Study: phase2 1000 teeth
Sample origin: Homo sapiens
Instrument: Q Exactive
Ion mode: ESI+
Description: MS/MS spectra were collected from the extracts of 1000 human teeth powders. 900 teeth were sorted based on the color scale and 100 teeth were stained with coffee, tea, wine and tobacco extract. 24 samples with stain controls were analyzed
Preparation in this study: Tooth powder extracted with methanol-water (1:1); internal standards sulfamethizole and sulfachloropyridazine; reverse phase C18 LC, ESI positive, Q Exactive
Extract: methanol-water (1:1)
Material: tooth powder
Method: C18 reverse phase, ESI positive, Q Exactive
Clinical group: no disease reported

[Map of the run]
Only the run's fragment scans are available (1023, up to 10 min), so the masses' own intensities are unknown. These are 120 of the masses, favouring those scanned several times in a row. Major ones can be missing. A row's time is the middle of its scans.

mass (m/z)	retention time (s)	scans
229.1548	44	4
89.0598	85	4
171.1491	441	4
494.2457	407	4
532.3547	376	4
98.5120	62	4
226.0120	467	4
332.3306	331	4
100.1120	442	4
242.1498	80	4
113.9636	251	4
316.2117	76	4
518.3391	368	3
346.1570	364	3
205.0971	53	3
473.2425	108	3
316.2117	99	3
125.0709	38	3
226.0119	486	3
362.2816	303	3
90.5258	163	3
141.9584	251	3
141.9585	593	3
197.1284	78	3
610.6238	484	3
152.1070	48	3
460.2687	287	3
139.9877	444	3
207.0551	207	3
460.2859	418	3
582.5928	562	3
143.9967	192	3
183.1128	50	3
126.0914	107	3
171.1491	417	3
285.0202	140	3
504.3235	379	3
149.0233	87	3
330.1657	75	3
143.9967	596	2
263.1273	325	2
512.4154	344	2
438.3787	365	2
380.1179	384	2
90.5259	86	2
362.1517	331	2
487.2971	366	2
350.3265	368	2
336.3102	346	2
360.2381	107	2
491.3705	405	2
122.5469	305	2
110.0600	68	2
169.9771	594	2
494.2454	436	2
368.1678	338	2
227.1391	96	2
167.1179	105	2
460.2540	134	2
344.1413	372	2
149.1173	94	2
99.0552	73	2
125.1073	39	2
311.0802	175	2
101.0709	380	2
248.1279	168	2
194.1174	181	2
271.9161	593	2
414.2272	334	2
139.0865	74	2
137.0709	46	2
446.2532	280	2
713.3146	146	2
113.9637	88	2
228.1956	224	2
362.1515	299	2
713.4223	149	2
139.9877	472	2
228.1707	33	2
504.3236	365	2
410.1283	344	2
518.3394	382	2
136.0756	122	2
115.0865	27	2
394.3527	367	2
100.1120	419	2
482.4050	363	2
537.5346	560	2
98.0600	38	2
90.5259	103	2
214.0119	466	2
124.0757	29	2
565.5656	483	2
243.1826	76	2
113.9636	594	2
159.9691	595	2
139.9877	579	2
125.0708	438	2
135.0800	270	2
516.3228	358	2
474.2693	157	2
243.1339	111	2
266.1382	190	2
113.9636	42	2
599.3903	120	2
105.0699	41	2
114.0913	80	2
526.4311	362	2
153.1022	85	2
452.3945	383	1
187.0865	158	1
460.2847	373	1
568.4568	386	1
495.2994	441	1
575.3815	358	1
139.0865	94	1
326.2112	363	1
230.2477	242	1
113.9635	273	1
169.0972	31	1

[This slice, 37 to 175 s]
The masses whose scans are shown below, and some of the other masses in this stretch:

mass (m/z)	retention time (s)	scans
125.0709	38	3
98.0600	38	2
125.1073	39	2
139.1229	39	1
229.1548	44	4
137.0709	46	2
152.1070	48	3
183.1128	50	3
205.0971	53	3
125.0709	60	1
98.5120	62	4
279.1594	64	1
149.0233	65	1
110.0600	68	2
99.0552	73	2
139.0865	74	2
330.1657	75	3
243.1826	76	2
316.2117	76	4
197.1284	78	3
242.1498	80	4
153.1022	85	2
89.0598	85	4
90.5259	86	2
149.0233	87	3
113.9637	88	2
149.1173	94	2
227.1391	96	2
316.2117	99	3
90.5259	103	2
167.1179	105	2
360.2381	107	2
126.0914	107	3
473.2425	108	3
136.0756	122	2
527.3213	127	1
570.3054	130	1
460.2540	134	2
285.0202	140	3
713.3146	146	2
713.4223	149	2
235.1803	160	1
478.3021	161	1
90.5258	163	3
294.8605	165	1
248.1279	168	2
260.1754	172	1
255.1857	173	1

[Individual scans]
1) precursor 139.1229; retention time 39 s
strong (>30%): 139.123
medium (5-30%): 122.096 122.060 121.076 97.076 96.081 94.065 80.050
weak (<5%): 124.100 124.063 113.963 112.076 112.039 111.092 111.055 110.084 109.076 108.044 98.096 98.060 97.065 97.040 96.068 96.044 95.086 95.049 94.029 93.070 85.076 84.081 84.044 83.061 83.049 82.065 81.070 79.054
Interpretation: Ion C8H15N2+, likely [M+H]+ of C8H14N2; structure open.
Peaks:
- m/z 139.123 precursor
- m/z 122.096 C8H12N+ (loss of NH3)
- m/z 111.092 C6H11N2+ (loss of C2H4)
- m/z 109.076 C6H9N2+ (loss of C2H6)
- m/z 98.096 C6H12N+ (loss of C2H3N)
- m/z 97.076 C5H9N2+ (loss of C3H6)
- m/z 96.081 C6H10N+ (loss of C2H5N)
- m/z 94.065 C6H8N+ (loss of C2H7N)
- m/z 85.076 C4H9N2+ (loss of C4H6)
- m/z 84.081 C5H10N+ (loss of C3H5N)
- m/z 83.061 C4H7N2+ (loss of C4H8)
- m/z 82.065 C5H8N+ (loss of C3H7N)
- m/z 80.050 C5H6N+ (loss of C3H9N)
- m/z 79.054 C6H7+ (loss of C2H8N2)

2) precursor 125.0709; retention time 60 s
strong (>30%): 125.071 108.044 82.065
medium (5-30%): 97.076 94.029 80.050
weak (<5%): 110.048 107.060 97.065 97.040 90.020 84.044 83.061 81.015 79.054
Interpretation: Ion C6H9N2O+, likely [M+H]+ of C6H8N2O; structure open.
Peaks:
- m/z 125.071 precursor
- m/z 108.044 C6H6NO+ (loss of NH3)
- m/z 97.076 C5H9N2+ (loss of CO)
- m/z 94.029 C5H4NO+ (loss of CH5N)
- m/z 83.061 C4H7N2+ (loss of C2H2O)
- m/z 82.065 C5H8N+ (loss of HNCO)
- m/z 80.050 C5H6N+ (loss of CH3NO)

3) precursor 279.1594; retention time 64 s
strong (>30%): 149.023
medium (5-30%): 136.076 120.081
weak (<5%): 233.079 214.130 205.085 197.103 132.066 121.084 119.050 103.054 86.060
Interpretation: Low-mass fragments fit 120.081 C8H10N+. Often a marker: 120.081 (phenylalanine immonium); isomers are possible. Formula candidates: C16H23O4+, score 0.34. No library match.

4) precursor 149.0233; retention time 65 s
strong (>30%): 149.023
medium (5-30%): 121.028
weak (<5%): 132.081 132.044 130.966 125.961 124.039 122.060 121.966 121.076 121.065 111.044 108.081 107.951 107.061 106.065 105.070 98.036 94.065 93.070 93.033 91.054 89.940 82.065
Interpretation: Ion formula C8H5O3+; adduct and structure open.

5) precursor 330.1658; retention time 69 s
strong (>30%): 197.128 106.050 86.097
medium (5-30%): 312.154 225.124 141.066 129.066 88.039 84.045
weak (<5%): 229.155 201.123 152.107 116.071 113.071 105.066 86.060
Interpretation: Ion formula C14H24N3O6+; adduct and structure open. Class: Carboxylic acids and derivatives.
Peaks:
- m/z 312.154 C14H22N3O5+ (loss of H2O)
- m/z 225.124 C11H17N2O3+
- m/z 197.128 C10H17N2O2+
- m/z 141.066 C6H9N2O2+
- m/z 129.066 C5H9N2O2+
- m/z 106.050 C3H8NO3+
- m/z 88.039 C3H6NO2+
- m/z 86.097 C5H12N+
- m/z 84.045 C4H6NO+
Ranked candidates:
- Glu-Leu-Ser, CC(C)CC(NC(=O)C(N)CCC(=O)O)C(=O)NC(CO)C(=O)O as [M+H-H2O]+: 12%
- CC(C)CC(NC(=O)C1CCC(=O)N1)C(=O)NC(CO)C(=O)O as [M+H]+ (in silico): 7%
- Glu-Ile-Ser, CCC(C)C(NC(=O)C(N)CCC(=O)O)C(=O)NC(CO)C(=O)O as [M+H-H2O]+: 4%
- none of these: 77%

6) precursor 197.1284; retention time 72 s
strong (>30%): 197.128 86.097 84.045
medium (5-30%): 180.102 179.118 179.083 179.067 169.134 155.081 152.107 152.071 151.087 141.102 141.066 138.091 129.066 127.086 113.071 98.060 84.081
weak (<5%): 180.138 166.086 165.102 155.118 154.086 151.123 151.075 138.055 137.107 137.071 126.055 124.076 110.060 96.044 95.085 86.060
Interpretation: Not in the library, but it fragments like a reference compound (C=CC=CC(=O)NCCCCCN) offset by +13.9793 = +O -H2. Ion C10H17N2O2+, neutral C10H16N2O2. The formula is firmer than the structure.
Peaks:
- m/z 197.128 precursor
- m/z 180.102 C10H14NO2+ (loss of NH3)
- m/z 179.118 C10H15N2O+ (loss of H2O)
- m/z 169.134 C9H17N2O+ (loss of CO)
- m/z 166.086 C9H12NO2+ (loss of CH5N)
- m/z 165.102 C9H13N2O+ (loss of CH4O)
- m/z 155.118 C8H15N2O+ (loss of C2H2O)
- m/z 155.081 C7H11N2O2+ (loss of C3H6)
- m/z 152.107 C9H14NO+ (loss of CH3NO)
- m/z 152.071 C8H10NO2+ (loss of C2H7N)
- m/z 151.087 C8H11N2O+ (loss of C2H6O)
- m/z 141.102 C7H13N2O+ (loss of C3H4O)
- m/z 141.066 C6H9N2O2+ (loss of C4H8)
- m/z 138.091 C8H12NO+ (loss of C2H5NO)
- m/z 138.055 C7H8NO2+ (loss of C3H9N)
- m/z 137.107 C8H13N2+ (loss of C2H4O2)
- m/z 137.071 C7H9N2O+ (loss of C3H8O)
- m/z 127.086 C6H11N2O+ (loss of C4H6O)
- m/z 124.076 C7H10NO+ (loss of C3H7NO)
- m/z 113.071 C5H9N2O+ (loss of C5H8O)
- m/z 110.060 C6H8NO+ (loss of C4H9NO)
- m/z 98.060 C5H8NO+ (loss of C5H9NO)
- m/z 96.044 C5H6NO+
- m/z 86.097 C5H12N+
- m/z 84.081 C5H10N+
- m/z 84.045 C4H6NO+

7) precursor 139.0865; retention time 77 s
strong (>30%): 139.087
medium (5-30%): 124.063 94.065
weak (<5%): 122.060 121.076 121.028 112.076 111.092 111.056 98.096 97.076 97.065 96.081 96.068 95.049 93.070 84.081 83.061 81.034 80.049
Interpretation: Ion formula C7H11N2O+; adduct and structure open.
Peaks:
- m/z 139.087 precursor
- m/z 124.063 C6H8N2O+•
- m/z 122.060 C7H8NO+ (loss of NH3)
- m/z 121.076 C7H9N2+ (loss of H2O)
- m/z 111.092 C6H11N2+ (loss of CO)
- m/z 111.056 C5H7N2O+ (loss of C2H4)
- m/z 97.076 C5H9N2+ (loss of C2H2O)
- m/z 97.065 C6H9O+ (loss of CH2N2)
- m/z 96.081 C6H10N+ (loss of HNCO)
- m/z 95.049 C6H7O+ (loss of CH4N2)
- m/z 94.065 C6H8N+ (loss of CH3NO)
- m/z 83.061 C4H7N2+ (loss of C3H4O)

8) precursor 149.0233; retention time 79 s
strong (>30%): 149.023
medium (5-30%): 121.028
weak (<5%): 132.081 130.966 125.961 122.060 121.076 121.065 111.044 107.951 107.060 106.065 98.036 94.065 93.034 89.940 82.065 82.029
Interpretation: Ion formula C8H5O3+; adduct and structure open.
Peaks:
- m/z 149.023 precursor
- m/z 121.028 C7H5O2+ (loss of CO)
- m/z 93.034 C6H5O+ (loss of C2O2)

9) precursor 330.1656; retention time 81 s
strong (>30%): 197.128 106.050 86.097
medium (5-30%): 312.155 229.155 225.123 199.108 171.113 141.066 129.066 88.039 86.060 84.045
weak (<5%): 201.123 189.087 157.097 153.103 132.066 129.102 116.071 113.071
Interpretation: Ion formula C14H24N3O6+; adduct and structure open. Class: Carboxylic acids and derivatives.
Peaks:
- m/z 312.155 C14H22N3O5+ (loss of H2O)
- m/z 229.155 C11H21N2O3+
- m/z 225.123 C11H17N2O3+
- m/z 199.108 C9H15N2O3+
- m/z 197.128 C10H17N2O2+
- m/z 189.087 C7H13N2O4+
- m/z 171.113 C8H15N2O2+
- m/z 141.066 C6H9N2O2+
- m/z 129.066 C5H9N2O2+
- m/z 106.050 C3H8NO3+
- m/z 88.039 C3H6NO2+
- m/z 86.097 C5H12N+
- m/z 86.060 C4H8NO+
- m/z 84.045 C4H6NO+
Ranked candidates:
- Glu-Leu-Ser, CC(C)CC(NC(=O)C(N)CCC(=O)O)C(=O)NC(CO)C(=O)O as [M+H-H2O]+: 12%
- CC(C)CC(NC(=O)C1CCC(=O)N1)C(=O)NC(CO)C(=O)O as [M+H]+ (in silico): 7%
- Glu-Ile-Ser, CCC(C)C(NC(=O)C(N)CCC(=O)O)C(=O)NC(CO)C(=O)O as [M+H-H2O]+: 4%
- none of these: 77%

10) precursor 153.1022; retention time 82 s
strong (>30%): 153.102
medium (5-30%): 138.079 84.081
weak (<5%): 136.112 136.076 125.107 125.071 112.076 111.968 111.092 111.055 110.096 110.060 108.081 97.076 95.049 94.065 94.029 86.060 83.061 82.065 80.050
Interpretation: Ion C8H13N2O+, likely [M+H]+ of C8H12N2O; structure open.
Peaks:
- m/z 153.102 precursor
- m/z 138.079 C7H10N2O+•
- m/z 136.076 C8H10NO+ (loss of NH3)
- m/z 125.107 C7H13N2+ (loss of CO)
- m/z 125.071 C6H9N2O+ (loss of C2H4)
- m/z 112.076 C6H10NO+ (loss of C2H3N)
- m/z 111.092 C6H11N2+ (loss of C2H2O)
- m/z 111.055 C5H7N2O+ (loss of C3H6)
- m/z 110.096 C7H12N+ (loss of HNCO)
- m/z 110.060 C6H8NO+ (loss of C2H5N)
- m/z 108.081 C7H10N+ (loss of CH3NO)
- m/z 97.076 C5H9N2+ (loss of C3H4O)
- m/z 95.049 C6H7O+ (loss of C2H6N2)
- m/z 94.065 C6H8N+ (loss of C2H5NO)
- m/z 94.029 C5H4NO+ (loss of C3H9N)
- m/z 86.060 C4H8NO+ (loss of C4H5N)
- m/z 84.081 C5H10N+ (loss of C3H3NO)
- m/z 83.061 C4H7N2+ (loss of C4H6O)
- m/z 82.065 C5H8N+ (loss of C3H5NO)
- m/z 80.050 C5H6N+ (loss of C3H7NO)

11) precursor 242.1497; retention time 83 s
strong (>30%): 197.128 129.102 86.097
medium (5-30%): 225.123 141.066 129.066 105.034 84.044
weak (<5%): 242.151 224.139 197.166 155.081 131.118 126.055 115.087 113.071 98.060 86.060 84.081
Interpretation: Ion formula C11H20N3O3+; adduct and structure open. Class: Carboxylic acids and derivatives.
Peaks:
- m/z 242.151 precursor
- m/z 225.123 C11H17N2O3+ (loss of NH3)
- m/z 197.128 C10H17N2O2+ (loss of CH3NO)
- m/z 141.066 C6H9N2O2+
- m/z 129.102 C6H13N2O+
- m/z 129.066 C5H9N2O2+
- m/z 105.034 C7H5O+
- m/z 86.097 C5H12N+
- m/z 84.044 C4H6NO+

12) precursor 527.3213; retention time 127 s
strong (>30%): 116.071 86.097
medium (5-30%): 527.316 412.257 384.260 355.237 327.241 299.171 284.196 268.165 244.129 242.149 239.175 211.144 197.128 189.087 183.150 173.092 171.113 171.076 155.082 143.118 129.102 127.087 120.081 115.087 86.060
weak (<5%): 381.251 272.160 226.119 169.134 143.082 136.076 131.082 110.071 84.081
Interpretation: Ion formula probably C24H43N6O7+.
Peaks:
- m/z 527.316 precursor
- m/z 384.260 C18H34N5O4+
- m/z 355.237 C22H31N2O2+
- m/z 299.171 C13H23N4O4+
- m/z 284.196 C14H26N3O3+
- m/z 272.160 C12H22N3O4+
- m/z 268.165 C13H22N3O3+
- m/z 244.129 C10H18N3O4+
- m/z 242.149 C11H20N3O3+
- m/z 239.175 C13H23N2O2+
- m/z 226.119 C10H16N3O3+
- m/z 211.144 C11H19N2O2+
- m/z 197.128 C10H17N2O2+
- m/z 189.087 C7H13N2O4+
- m/z 183.150 C10H19N2O+
- m/z 173.092 C7H13N2O3+
- m/z 171.113 C8H15N2O2+
- m/z 171.076 C7H11N2O3+
- m/z 169.134 C9H17N2O+
- m/z 155.082 C7H11N2O2+
- m/z 143.118 C7H15N2O+
- m/z 143.082 C6H11N2O2+
- m/z 136.076 C8H10NO+
- m/z 131.082 C5H11N2O2+
- m/z 129.102 C6H13N2O+
- m/z 127.087 C6H11N2O+
- m/z 120.081 C8H10N+
- m/z 116.071 C5H10NO2+
- m/z 115.087 C5H11N2O+
- m/z 86.097 C5H12N+
- m/z 86.060 C4H8NO+
- m/z 84.081 C5H10N+

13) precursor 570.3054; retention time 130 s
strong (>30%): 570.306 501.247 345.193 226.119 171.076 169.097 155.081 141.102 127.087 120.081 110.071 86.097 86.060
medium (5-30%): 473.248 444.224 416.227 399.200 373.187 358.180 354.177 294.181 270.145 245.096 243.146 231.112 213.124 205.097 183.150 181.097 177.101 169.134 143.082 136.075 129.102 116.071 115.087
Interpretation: Low-mass fragments fit 171.076 C7H11N2O3+, 169.134 C9H17N2O+, 143.082 C6H11N2O2+, 141.102 C7H13N2O+, 127.087 C6H11N2O+, 120.081 C8H10N+, 116.071 C5H10NO2+, 115.087 C5H11N2O+, 110.071 C5H8N3+, 86.097 C5H12N+, 86.060 C4H8NO+. Often a marker: 120.081 (phenylalanine immonium), 110.071 (histidine immonium), 86.097 (leucine or isoleucine immonium); isomers are possible. No formula scored well. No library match.

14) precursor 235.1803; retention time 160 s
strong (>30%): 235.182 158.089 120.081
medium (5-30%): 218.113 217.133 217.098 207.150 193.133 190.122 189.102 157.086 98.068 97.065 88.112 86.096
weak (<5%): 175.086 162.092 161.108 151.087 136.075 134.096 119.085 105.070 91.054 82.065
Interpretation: Ion C14H23N2O+, likely [M+H]+ of C14H22N2O; structure open. Class: Carboxylic acids and derivatives.
Peaks:
- m/z 235.182 precursor
- m/z 207.150 C12H19N2O+ (loss of C2H4)
- m/z 193.133 C11H17N2O+ (loss of C3H6)
- m/z 190.122 C12H16NO+ (loss of C2H7N)
- m/z 120.081 C8H10N+
- m/z 97.065 C6H9O+
- m/z 88.112 C5H14N+
- m/z 86.096 C5H12N+

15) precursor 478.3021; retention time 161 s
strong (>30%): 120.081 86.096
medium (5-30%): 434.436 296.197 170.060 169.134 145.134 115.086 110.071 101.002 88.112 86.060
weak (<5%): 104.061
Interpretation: Tentatively CC(C)CC(NC(=O)C(CC(C)C)NC(=O)C(Cc1ccccc1)NC(=O)C(N)CO)C(N)=O or a related isomer (C24H39N5O5, [M+H]+). Class: Polypeptides. This ion alone may not settle the call.
Peaks:
- m/z 296.197 C15H26N3O3+
- m/z 170.060 C11H8NO+
- m/z 169.134 C9H17N2O+
- m/z 145.134 C7H17N2O+
- m/z 120.081 C8H10N+
- m/z 115.086 C5H11N2O+
- m/z 110.071 C5H8N3+
- m/z 88.112 C5H14N+
- m/z 86.096 C5H12N+
- m/z 86.060 C4H8NO+

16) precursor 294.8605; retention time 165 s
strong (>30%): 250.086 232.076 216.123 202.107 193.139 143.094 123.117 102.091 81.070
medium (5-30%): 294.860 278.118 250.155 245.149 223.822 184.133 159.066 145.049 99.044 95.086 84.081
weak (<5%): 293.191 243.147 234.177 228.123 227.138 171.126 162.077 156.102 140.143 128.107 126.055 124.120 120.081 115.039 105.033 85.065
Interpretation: Low-mass fragments fit 84.081 C5H10N+, 81.070 C6H9+. Often a marker: 84.081 (lysine or pipecolate immonium); isomers are possible. No formula scored well. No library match.

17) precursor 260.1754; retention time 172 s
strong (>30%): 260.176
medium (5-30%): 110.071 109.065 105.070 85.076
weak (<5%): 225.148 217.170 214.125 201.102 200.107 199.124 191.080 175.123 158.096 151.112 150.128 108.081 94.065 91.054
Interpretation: Precursor loses HNCO to 217.170, C3H9N to 201.102. Formula candidates: C15H22N3O+, score 0.89. Assuming C15H22N3O+: assigned product ions: 217.170 C14H21N2+, 201.102 C12H13N2O+, 175.123 C11H15N2+, 151.112 C10H15O+, 110.071 C5H8N3+, 109.065 C7H9O+, 105.070 C8H9+, 85.076 C4H9N2+. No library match.

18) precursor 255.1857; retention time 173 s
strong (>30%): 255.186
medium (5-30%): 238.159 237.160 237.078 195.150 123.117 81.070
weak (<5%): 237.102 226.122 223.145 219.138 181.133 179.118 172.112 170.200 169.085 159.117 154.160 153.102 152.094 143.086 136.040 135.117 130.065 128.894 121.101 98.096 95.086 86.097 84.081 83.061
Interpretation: Ion formula C17H23N2+; adduct and structure open. This scan alone may not settle the call.

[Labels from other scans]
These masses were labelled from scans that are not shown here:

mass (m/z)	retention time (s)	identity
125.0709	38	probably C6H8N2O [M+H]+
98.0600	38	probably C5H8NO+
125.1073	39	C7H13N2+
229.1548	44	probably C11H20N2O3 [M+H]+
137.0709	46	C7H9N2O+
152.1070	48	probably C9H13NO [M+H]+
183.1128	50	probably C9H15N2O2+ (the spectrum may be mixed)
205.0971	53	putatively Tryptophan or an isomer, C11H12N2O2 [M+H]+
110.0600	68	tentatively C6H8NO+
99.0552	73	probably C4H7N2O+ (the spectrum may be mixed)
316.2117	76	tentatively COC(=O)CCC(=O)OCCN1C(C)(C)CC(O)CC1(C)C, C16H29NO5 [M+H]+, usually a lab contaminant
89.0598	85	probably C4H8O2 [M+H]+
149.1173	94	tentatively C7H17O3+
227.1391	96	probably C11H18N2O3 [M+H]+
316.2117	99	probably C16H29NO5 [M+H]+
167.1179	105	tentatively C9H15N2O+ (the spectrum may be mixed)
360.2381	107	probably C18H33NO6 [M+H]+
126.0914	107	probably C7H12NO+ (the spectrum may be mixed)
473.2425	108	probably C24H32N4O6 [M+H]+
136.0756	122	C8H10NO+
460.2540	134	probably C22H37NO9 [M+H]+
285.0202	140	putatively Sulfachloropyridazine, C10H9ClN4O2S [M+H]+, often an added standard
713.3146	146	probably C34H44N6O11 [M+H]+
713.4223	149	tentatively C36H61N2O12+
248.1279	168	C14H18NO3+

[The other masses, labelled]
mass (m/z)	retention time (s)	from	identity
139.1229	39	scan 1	probably C8H14N2 [M+H]+
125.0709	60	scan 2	probably C6H8N2O [M+H]+
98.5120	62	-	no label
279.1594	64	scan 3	no label
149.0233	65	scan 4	probably C8H5O3+
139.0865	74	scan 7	C7H11N2O+
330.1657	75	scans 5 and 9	C14H24N3O6+
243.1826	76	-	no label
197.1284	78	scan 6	C10H17N2O2+
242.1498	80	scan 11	C11H20N3O3+
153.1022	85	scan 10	probably C8H12N2O [M+H]+
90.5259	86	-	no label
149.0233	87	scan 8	C8H5O3+
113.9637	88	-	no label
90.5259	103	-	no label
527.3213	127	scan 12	tentatively C24H43N6O7+
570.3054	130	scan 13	no label
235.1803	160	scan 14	probably C14H22N2O [M+H]+
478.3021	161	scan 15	tentatively CC(C)CC(NC(=O)C(CC(C)C)NC(=O)C(Cc1ccccc1)NC(=O)C(N)CO)C(N)=O or an isomer, C24H39N5O5 [M+H]+
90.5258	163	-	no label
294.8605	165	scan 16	no label
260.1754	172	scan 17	no label
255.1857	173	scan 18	probably C17H23N2+